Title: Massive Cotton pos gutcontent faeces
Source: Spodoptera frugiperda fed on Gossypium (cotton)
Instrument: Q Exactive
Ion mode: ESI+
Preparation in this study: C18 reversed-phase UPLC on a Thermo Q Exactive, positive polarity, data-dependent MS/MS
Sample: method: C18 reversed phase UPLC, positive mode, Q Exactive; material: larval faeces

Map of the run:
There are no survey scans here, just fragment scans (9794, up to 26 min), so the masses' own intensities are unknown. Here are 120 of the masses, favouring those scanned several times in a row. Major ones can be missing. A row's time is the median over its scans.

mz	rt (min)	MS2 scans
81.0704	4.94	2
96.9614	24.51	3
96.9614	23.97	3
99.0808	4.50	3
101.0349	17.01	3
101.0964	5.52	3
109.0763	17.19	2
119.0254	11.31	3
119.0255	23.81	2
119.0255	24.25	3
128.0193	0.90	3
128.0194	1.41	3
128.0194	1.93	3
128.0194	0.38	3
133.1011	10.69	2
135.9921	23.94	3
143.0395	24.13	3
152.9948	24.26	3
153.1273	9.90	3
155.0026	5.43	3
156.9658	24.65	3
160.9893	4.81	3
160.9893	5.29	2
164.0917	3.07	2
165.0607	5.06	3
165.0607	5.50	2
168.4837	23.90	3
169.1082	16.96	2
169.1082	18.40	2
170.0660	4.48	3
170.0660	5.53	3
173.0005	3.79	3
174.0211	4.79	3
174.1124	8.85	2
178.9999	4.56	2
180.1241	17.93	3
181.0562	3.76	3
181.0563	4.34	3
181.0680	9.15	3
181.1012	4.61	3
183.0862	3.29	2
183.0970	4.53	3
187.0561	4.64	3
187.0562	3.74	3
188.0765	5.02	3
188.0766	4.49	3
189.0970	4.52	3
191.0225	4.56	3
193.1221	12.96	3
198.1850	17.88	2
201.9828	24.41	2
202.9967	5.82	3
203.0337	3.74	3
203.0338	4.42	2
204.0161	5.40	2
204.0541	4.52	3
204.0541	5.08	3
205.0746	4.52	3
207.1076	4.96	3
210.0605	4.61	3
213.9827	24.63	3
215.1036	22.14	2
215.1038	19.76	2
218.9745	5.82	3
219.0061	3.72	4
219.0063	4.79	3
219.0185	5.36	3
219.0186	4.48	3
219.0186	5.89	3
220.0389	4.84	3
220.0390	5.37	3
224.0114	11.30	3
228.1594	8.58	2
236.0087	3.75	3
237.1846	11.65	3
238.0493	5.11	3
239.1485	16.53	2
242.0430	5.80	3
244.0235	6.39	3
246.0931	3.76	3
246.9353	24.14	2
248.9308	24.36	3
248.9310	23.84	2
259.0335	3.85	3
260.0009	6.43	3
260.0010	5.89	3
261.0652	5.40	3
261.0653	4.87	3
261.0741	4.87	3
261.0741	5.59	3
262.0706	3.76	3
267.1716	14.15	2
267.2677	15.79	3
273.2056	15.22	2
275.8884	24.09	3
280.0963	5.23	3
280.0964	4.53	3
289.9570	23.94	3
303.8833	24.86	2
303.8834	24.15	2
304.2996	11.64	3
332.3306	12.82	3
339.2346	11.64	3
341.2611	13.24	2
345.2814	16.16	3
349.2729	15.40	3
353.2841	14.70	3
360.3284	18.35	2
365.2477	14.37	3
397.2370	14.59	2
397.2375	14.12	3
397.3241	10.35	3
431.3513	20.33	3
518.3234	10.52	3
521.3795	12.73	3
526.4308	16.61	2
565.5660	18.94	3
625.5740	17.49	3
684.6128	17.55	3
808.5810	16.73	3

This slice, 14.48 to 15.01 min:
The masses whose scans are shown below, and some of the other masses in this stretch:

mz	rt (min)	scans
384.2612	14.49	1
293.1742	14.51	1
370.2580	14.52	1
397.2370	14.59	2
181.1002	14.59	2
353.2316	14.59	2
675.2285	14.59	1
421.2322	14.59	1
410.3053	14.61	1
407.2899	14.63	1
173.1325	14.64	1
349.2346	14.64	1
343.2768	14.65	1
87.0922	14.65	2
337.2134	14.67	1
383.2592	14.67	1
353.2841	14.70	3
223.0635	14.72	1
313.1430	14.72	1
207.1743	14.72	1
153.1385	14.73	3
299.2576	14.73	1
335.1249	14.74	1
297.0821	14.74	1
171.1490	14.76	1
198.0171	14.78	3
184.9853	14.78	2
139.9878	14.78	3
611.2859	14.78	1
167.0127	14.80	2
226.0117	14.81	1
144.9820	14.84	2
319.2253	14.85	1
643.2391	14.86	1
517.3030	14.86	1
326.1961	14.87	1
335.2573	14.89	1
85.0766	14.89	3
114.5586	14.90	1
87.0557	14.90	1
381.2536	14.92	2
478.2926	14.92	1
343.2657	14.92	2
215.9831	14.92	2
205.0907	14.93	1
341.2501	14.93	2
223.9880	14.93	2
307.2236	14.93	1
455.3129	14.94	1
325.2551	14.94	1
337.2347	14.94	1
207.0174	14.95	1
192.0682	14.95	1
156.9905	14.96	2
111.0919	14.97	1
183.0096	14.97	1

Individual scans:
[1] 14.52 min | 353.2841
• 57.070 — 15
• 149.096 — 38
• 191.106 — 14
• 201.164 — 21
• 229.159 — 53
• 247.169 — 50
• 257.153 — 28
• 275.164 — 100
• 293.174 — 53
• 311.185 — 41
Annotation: Small ions: 57.070 C4H9+. Formula: undetermined. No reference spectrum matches.

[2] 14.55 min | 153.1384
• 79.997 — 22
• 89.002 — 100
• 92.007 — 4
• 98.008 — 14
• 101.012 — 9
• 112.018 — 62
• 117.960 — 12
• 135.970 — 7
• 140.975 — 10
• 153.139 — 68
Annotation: Composition C9H17N2+; not identified further. This ion alone may not settle the call. Some main peaks are unassigned, so the spectrum may be mixed.

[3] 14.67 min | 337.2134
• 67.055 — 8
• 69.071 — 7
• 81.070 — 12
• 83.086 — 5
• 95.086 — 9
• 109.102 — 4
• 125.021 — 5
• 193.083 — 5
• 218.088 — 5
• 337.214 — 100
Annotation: Composition C18H34KO3+; not identified further. This ion alone may not settle the call.

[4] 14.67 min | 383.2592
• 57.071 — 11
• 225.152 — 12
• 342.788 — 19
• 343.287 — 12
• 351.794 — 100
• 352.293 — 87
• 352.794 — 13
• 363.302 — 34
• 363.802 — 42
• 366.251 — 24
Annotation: Small ions: 57.071 C4H9+. Formula: undetermined. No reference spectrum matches.

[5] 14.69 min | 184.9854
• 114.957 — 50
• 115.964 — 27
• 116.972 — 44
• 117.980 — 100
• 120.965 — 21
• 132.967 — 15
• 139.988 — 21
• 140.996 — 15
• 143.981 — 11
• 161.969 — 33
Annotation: Likely inorganic or metal-containing ion.

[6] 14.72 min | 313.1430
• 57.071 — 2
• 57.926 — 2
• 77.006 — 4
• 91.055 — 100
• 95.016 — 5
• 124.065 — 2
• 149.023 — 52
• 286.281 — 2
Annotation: Peaks explained: 149.023 C8H5O3+, 91.055 C7H7+. [M+H]+ of C19H20O4; probably Benzyl butyl phthalate, CCCCOC(=O)c1ccccc1C(=O)OCc1ccccc1 or a near isomer.

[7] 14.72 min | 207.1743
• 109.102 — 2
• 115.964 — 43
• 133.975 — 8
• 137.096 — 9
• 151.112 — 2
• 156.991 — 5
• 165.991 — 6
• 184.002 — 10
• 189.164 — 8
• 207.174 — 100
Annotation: Precursor loses H2O to 189.164. Ion C14H23O+, likely [M+H]+ of C14H22O; structure open.

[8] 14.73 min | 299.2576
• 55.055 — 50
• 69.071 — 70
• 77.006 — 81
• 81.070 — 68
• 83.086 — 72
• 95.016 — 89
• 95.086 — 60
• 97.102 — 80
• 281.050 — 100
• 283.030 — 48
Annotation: Assigned ions: 97.102 C7H13+, 83.086 C6H11+, 69.071 C5H9+. Composition C18H35O3+; not identified further.
Chance of each structure: FA 18:1+1O, CCCCCCCCC1OC1CCCCCCCC(=O)O as [M+H]+ (26%); 9,10-Dihydroxystearic acid, CCCCCCCCC(O)C(O)CCCCCCCC(=O)O as [M+H-H2O]+ (8%); other (66%)

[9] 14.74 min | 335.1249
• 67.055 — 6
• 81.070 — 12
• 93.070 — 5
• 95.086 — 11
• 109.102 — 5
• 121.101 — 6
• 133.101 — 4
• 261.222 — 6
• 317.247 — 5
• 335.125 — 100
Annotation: Elutes with scan 6, and the two masses fit one molecule, C19H20O4, as [M+H]+ there and [M+Na]+ here. [M+Na]+ of C19H20O4; probably Benzyl butyl phthalate, CCCCOC(=O)c1ccccc1C(=O)OCc1ccccc1 or a near isomer. Likely class: Benzene and substituted derivatives. This ion alone may not settle the call.

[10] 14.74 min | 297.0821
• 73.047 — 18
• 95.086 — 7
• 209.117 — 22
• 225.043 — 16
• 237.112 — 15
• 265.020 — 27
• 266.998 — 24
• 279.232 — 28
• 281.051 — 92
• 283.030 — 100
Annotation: Probably not a sample metabolite as such: iron adduct ion, FeC10H25O4S+.

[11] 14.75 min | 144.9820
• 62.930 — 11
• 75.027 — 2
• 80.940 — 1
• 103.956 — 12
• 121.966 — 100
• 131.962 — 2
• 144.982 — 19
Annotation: Likely inorganic or metal-containing ion.

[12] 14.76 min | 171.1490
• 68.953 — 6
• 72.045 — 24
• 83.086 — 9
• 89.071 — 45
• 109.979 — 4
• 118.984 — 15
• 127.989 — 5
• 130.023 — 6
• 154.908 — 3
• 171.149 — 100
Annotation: Fragment formulas: 89.071 C3H9N2O+, 83.086 C6H11+, 72.045 C3H6NO+. Tentatively 3-Cyclohexyl-1,1-dimethylurea, CN(C)C(=O)NC1CCCCC1 (C9H18N2O, [M+H]+).
Chance of each structure for C9H18N2O [M+H]+: 3-Cyclohexyl-1,1-dimethylurea, CN(C)C(=O)NC1CCCCC1 (69%); other (31%)

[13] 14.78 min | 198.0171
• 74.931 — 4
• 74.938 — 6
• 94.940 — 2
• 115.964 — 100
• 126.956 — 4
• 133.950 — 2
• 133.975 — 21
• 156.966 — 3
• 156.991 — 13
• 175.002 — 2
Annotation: Likely inorganic or metal-containing ion.

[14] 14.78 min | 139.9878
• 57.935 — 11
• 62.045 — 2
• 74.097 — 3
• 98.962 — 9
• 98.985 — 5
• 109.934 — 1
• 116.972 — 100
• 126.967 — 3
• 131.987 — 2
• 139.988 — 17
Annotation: Likely inorganic or metal-containing ion.

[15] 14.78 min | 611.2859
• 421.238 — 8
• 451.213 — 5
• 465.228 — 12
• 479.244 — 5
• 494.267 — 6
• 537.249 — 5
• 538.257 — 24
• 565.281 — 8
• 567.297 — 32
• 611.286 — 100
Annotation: Fragment formulas: 567.297 C34H39N4O4+, 565.281 C34H37N4O4+, 537.249 C32H33N4O4+. Ion C35H39N4O6+, likely [M+H]+ of C35H38N4O6; structure open. Likely class: Tetrapyrroles and derivatives.
Chance of each structure for C35H38N4O6 [M+H]+: CCC1=C(C)C2=NC1=CC1=NC(=C(CC(=O)OC)C3=NC(=CC4=NC(=C2)C(CC)=C4C)C(C)C3CCC(=O)O)C(C(=O)O)=C1C (in silico) (6%); CCC1c2cc3[nH]c4c(c3C)C(=O)C(C(=O)O)c4c3nc(cc4[nH]c(cc(n2)C1C)c(C(C)=O)c4C)C(C)C3CCC(=O)OC (6%); other (88%)

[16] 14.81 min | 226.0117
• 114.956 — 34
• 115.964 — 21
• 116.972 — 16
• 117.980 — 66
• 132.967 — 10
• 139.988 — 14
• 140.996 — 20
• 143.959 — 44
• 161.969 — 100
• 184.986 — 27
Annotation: Likely inorganic or metal-containing ion.

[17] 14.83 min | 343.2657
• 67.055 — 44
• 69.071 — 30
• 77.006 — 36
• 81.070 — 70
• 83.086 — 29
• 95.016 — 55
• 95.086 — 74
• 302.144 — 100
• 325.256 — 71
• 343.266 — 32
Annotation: Precursor loses H2O to 325.256. Best ion formula, uncertain: C20H39O2S+. A better scan would help confirm this.
Chance of each structure for C20H38O2S [M+H]+: CCCCCC=CCC=CCCCCCCCCS(=O)CCO (in silico) (11%); other (89%)

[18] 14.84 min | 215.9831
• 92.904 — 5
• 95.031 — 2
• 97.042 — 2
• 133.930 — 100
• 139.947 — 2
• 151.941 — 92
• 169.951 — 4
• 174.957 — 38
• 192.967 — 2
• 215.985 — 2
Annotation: Likely inorganic or metal-containing ion.

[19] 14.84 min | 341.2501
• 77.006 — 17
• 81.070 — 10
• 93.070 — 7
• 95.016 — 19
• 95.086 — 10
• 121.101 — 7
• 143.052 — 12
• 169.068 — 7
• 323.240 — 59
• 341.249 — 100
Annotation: Precursor loses H2O to 323.240. Small ions: 121.101 C9H13+, 95.086 C7H11+, 93.070 C7H9+, 81.070 C6H9+. Formula: undetermined. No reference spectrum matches.

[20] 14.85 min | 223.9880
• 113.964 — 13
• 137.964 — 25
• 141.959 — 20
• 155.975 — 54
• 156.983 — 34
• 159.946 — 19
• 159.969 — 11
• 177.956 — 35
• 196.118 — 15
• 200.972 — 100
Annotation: Likely inorganic or metal-containing ion.

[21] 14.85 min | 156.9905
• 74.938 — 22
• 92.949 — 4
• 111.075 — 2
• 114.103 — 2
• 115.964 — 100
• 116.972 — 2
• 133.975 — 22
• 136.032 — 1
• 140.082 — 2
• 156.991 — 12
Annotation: Likely inorganic or metal-containing ion.

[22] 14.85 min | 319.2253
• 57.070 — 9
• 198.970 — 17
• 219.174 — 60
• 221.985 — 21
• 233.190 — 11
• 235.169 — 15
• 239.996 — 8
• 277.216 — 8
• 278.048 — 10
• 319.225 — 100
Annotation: Precursor loses C2H2O to 277.216. Small ions: 57.070 C4H9+. Formula: undetermined. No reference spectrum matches.

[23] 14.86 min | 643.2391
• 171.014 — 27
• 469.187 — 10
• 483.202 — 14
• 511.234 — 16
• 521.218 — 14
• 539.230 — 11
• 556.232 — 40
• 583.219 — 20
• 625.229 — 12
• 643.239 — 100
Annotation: Precursor loses H2O to 625.229, C2H4O2 to 583.219. Fragment formulas: 625.229 C34H33N4O8+, 583.219 C32H31N4O7+. Best ion formula, uncertain: C34H35N4O9+.

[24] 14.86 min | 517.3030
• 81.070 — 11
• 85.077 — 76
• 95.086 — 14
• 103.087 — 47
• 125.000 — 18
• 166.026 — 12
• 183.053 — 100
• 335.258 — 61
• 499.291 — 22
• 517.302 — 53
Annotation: Assigned ions: 183.053 C4H12N2O4P+, 166.026 C4H9NO4P+, 125.000 C2H6O4P+, 103.087 C4H11N2O+, 95.086 C7H11+, 85.077 C4H9N2+. Best ion formula, uncertain: C25H46N2O7P+.

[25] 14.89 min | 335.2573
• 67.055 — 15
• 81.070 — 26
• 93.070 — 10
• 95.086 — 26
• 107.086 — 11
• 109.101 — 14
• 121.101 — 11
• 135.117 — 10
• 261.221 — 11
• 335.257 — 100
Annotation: Composition C21H35O3+; not identified further.

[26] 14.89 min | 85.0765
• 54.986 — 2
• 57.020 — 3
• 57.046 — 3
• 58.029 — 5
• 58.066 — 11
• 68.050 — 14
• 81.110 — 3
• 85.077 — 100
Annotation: Precursor loses NH3 to 68.050, HCN to 58.066, C2H4 to 57.046. Assigned product ions: 68.050 C4H6N+, 58.066 C3H8N+, 57.046 C2H5N2+. Ion C4H9N2+, likely [M+H]+ of C4H8N2; structure open.

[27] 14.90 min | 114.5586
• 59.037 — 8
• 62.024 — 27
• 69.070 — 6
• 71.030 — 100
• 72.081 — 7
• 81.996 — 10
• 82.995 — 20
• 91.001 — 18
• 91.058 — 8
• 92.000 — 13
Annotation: Formula: undetermined. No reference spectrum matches.

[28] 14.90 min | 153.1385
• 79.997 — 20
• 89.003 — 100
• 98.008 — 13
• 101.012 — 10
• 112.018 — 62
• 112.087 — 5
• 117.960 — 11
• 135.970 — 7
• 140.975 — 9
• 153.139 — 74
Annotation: Composition C9H17N2+; not identified further. This ion alone may not settle the call. Some main peaks are unassigned, so the spectrum may be mixed.

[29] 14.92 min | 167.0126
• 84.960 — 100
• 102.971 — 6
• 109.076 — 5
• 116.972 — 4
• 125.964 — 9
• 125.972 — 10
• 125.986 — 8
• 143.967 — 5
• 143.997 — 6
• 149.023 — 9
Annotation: Likely inorganic or metal-containing ion.

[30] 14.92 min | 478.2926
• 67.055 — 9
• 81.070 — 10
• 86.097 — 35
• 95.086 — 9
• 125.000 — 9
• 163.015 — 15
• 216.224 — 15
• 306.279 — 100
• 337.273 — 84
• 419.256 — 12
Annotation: Assigned ions: 419.256 C21H40O6P+, 337.273 C21H37O3+, 306.279 C20H36NO+, 163.015 C5H8O4P+, 81.070 C6H9+, 67.055 C5H7+. lysophosphatidylethanolamine; LPE 18:2; C23H44NO7P; [M+H]+.

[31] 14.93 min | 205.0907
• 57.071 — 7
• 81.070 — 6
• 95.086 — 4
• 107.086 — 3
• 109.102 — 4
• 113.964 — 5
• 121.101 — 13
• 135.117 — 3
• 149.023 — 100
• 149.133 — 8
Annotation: Small ions: 81.070 C6H9+, 57.071 C4H9+. Formula: undetermined. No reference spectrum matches.

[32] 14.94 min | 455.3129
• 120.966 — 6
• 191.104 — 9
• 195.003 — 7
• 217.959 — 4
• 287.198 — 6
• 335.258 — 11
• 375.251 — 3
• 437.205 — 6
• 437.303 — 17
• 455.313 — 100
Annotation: Ranked ion formulas (unconfirmed): C27H44NaO4+, score 0.25. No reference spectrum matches.

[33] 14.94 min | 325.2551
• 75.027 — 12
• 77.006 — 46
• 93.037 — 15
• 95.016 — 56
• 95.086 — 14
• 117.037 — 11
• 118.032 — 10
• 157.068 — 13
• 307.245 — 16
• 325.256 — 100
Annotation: Precursor loses H2O to 307.245. Small ions: 95.086 C7H11+. Formula: undetermined. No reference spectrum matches.

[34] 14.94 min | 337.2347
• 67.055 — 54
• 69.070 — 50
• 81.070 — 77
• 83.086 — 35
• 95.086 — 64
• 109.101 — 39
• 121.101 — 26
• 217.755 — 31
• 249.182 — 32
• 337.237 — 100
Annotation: Fragment formulas: 95.086 C7H11+, 81.070 C6H9+. Best ion formula, uncertain: C18H34NaO4+.

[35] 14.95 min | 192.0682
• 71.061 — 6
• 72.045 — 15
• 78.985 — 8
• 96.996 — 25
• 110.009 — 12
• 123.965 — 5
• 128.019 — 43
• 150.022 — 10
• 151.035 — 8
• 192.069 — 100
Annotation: Precursor loses C3H6 to 150.022. Small ions: 72.045 C3H6NO+. Formula: undetermined. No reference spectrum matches.

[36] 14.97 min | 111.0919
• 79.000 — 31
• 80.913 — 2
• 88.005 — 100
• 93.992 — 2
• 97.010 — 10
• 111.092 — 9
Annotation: Best ion formula, uncertain: C6H11N2+. This spectrum alone may not be enough to confirm it. Some main peaks are unassigned, so the spectrum may be mixed.

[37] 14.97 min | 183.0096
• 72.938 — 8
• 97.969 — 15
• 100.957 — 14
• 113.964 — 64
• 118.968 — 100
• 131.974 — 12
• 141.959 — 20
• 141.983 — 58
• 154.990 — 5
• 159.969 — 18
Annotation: Likely inorganic or metal-containing ion.

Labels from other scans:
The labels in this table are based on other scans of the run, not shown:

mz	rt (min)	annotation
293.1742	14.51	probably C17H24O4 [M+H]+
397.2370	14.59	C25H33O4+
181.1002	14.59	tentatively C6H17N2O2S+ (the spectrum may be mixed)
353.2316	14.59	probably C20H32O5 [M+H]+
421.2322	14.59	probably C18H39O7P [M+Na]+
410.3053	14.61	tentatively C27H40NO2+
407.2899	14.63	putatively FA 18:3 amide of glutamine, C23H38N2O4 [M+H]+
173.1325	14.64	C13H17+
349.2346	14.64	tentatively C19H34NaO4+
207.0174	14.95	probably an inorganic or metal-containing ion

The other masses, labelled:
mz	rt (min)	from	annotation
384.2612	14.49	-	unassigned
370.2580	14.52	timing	probably [M+NH4]+ of the molecule that gives 353.2316 (C20H32O5)
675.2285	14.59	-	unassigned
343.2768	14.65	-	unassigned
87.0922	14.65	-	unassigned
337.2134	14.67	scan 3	probably C18H34KO3+
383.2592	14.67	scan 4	unassigned
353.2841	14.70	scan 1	unassigned
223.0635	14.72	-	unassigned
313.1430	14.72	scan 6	likely Benzyl butyl phthalate or an isomer, C19H20O4 [M+H]+, usually a lab contaminant
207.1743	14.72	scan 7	probably C14H22O [M+H]+
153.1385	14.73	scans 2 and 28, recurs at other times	probably C9H17N2+ (the spectrum may be mixed) (perhaps background, or a peak's tail)
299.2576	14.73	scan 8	C18H35O3+
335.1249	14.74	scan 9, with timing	probably [M+Na]+ of the molecule that gives 313.1430 (likely Benzyl butyl phthalate or an isomer), usually a lab contaminant
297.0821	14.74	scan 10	probably an iron adduct ion
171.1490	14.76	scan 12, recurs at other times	tentatively 3-Cyclohexyl-1,1-dimethylurea, C9H18N2O [M+H]+ (perhaps background, or a peak's tail)
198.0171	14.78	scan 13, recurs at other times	probably an inorganic or metal-containing ion (perhaps background, or a peak's tail)
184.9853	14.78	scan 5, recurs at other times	probably an inorganic or metal-containing ion (perhaps background, or a peak's tail)
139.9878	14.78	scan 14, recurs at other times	probably an inorganic or metal-containing ion (perhaps background, or a peak's tail)
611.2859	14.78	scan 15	probably C35H38N4O6 [M+H]+
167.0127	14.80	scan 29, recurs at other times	probably an inorganic or metal-containing ion (perhaps background, or a peak's tail)
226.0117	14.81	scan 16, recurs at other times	probably an inorganic or metal-containing ion (perhaps background, or a peak's tail)
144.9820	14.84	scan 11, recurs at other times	probably an inorganic or metal-containing ion (perhaps background, or a peak's tail)
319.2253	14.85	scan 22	unassigned
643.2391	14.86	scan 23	tentatively C34H35N4O9+
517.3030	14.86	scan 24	tentatively C25H46N2O7P+
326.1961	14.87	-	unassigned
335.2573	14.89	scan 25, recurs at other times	C21H35O3+ (perhaps background, or a peak's tail)
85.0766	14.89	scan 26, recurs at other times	probably C4H8N2 [M+H]+ (perhaps background, or a peak's tail)
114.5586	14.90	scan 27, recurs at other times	unassigned (perhaps background, or a peak's tail)
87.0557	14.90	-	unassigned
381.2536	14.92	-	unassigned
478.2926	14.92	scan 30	LPE 18:2, C23H44NO7P [M+H]+
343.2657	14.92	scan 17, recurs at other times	tentatively C20H39O2S+ (perhaps background, or a peak's tail)
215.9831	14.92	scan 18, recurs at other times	probably an inorganic or metal-containing ion (perhaps background, or a peak's tail)
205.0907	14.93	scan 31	unassigned
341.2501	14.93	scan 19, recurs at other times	unassigned (perhaps background, or a peak's tail)
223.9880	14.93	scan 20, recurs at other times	probably an inorganic or metal-containing ion (perhaps background, or a peak's tail)
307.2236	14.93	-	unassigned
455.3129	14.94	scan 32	unassigned
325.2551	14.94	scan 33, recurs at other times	unassigned (perhaps background, or a peak's tail)
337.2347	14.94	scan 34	tentatively C18H34NaO4+
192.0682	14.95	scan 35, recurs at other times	unassigned (perhaps background, or a peak's tail)
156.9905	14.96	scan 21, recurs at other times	probably an inorganic or metal-containing ion (perhaps background, or a peak's tail)
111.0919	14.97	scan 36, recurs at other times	tentatively C6H11N2+ (the spectrum may be mixed) (perhaps background, or a peak's tail)
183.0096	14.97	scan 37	probably an inorganic or metal-containing ion

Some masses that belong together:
- At 14.59 min, 2 masses probably come from one molecule, C20H32O5: 353.2316 [M+H]+ and 370.2580 [M+NH4]+.
- At 14.72 min, 2 masses probably come from one molecule, likely Benzyl butyl phthalate or an isomer (C19H20O4), usually a lab contaminant: 313.1430 [M+H]+ and 335.1249 [M+Na]+.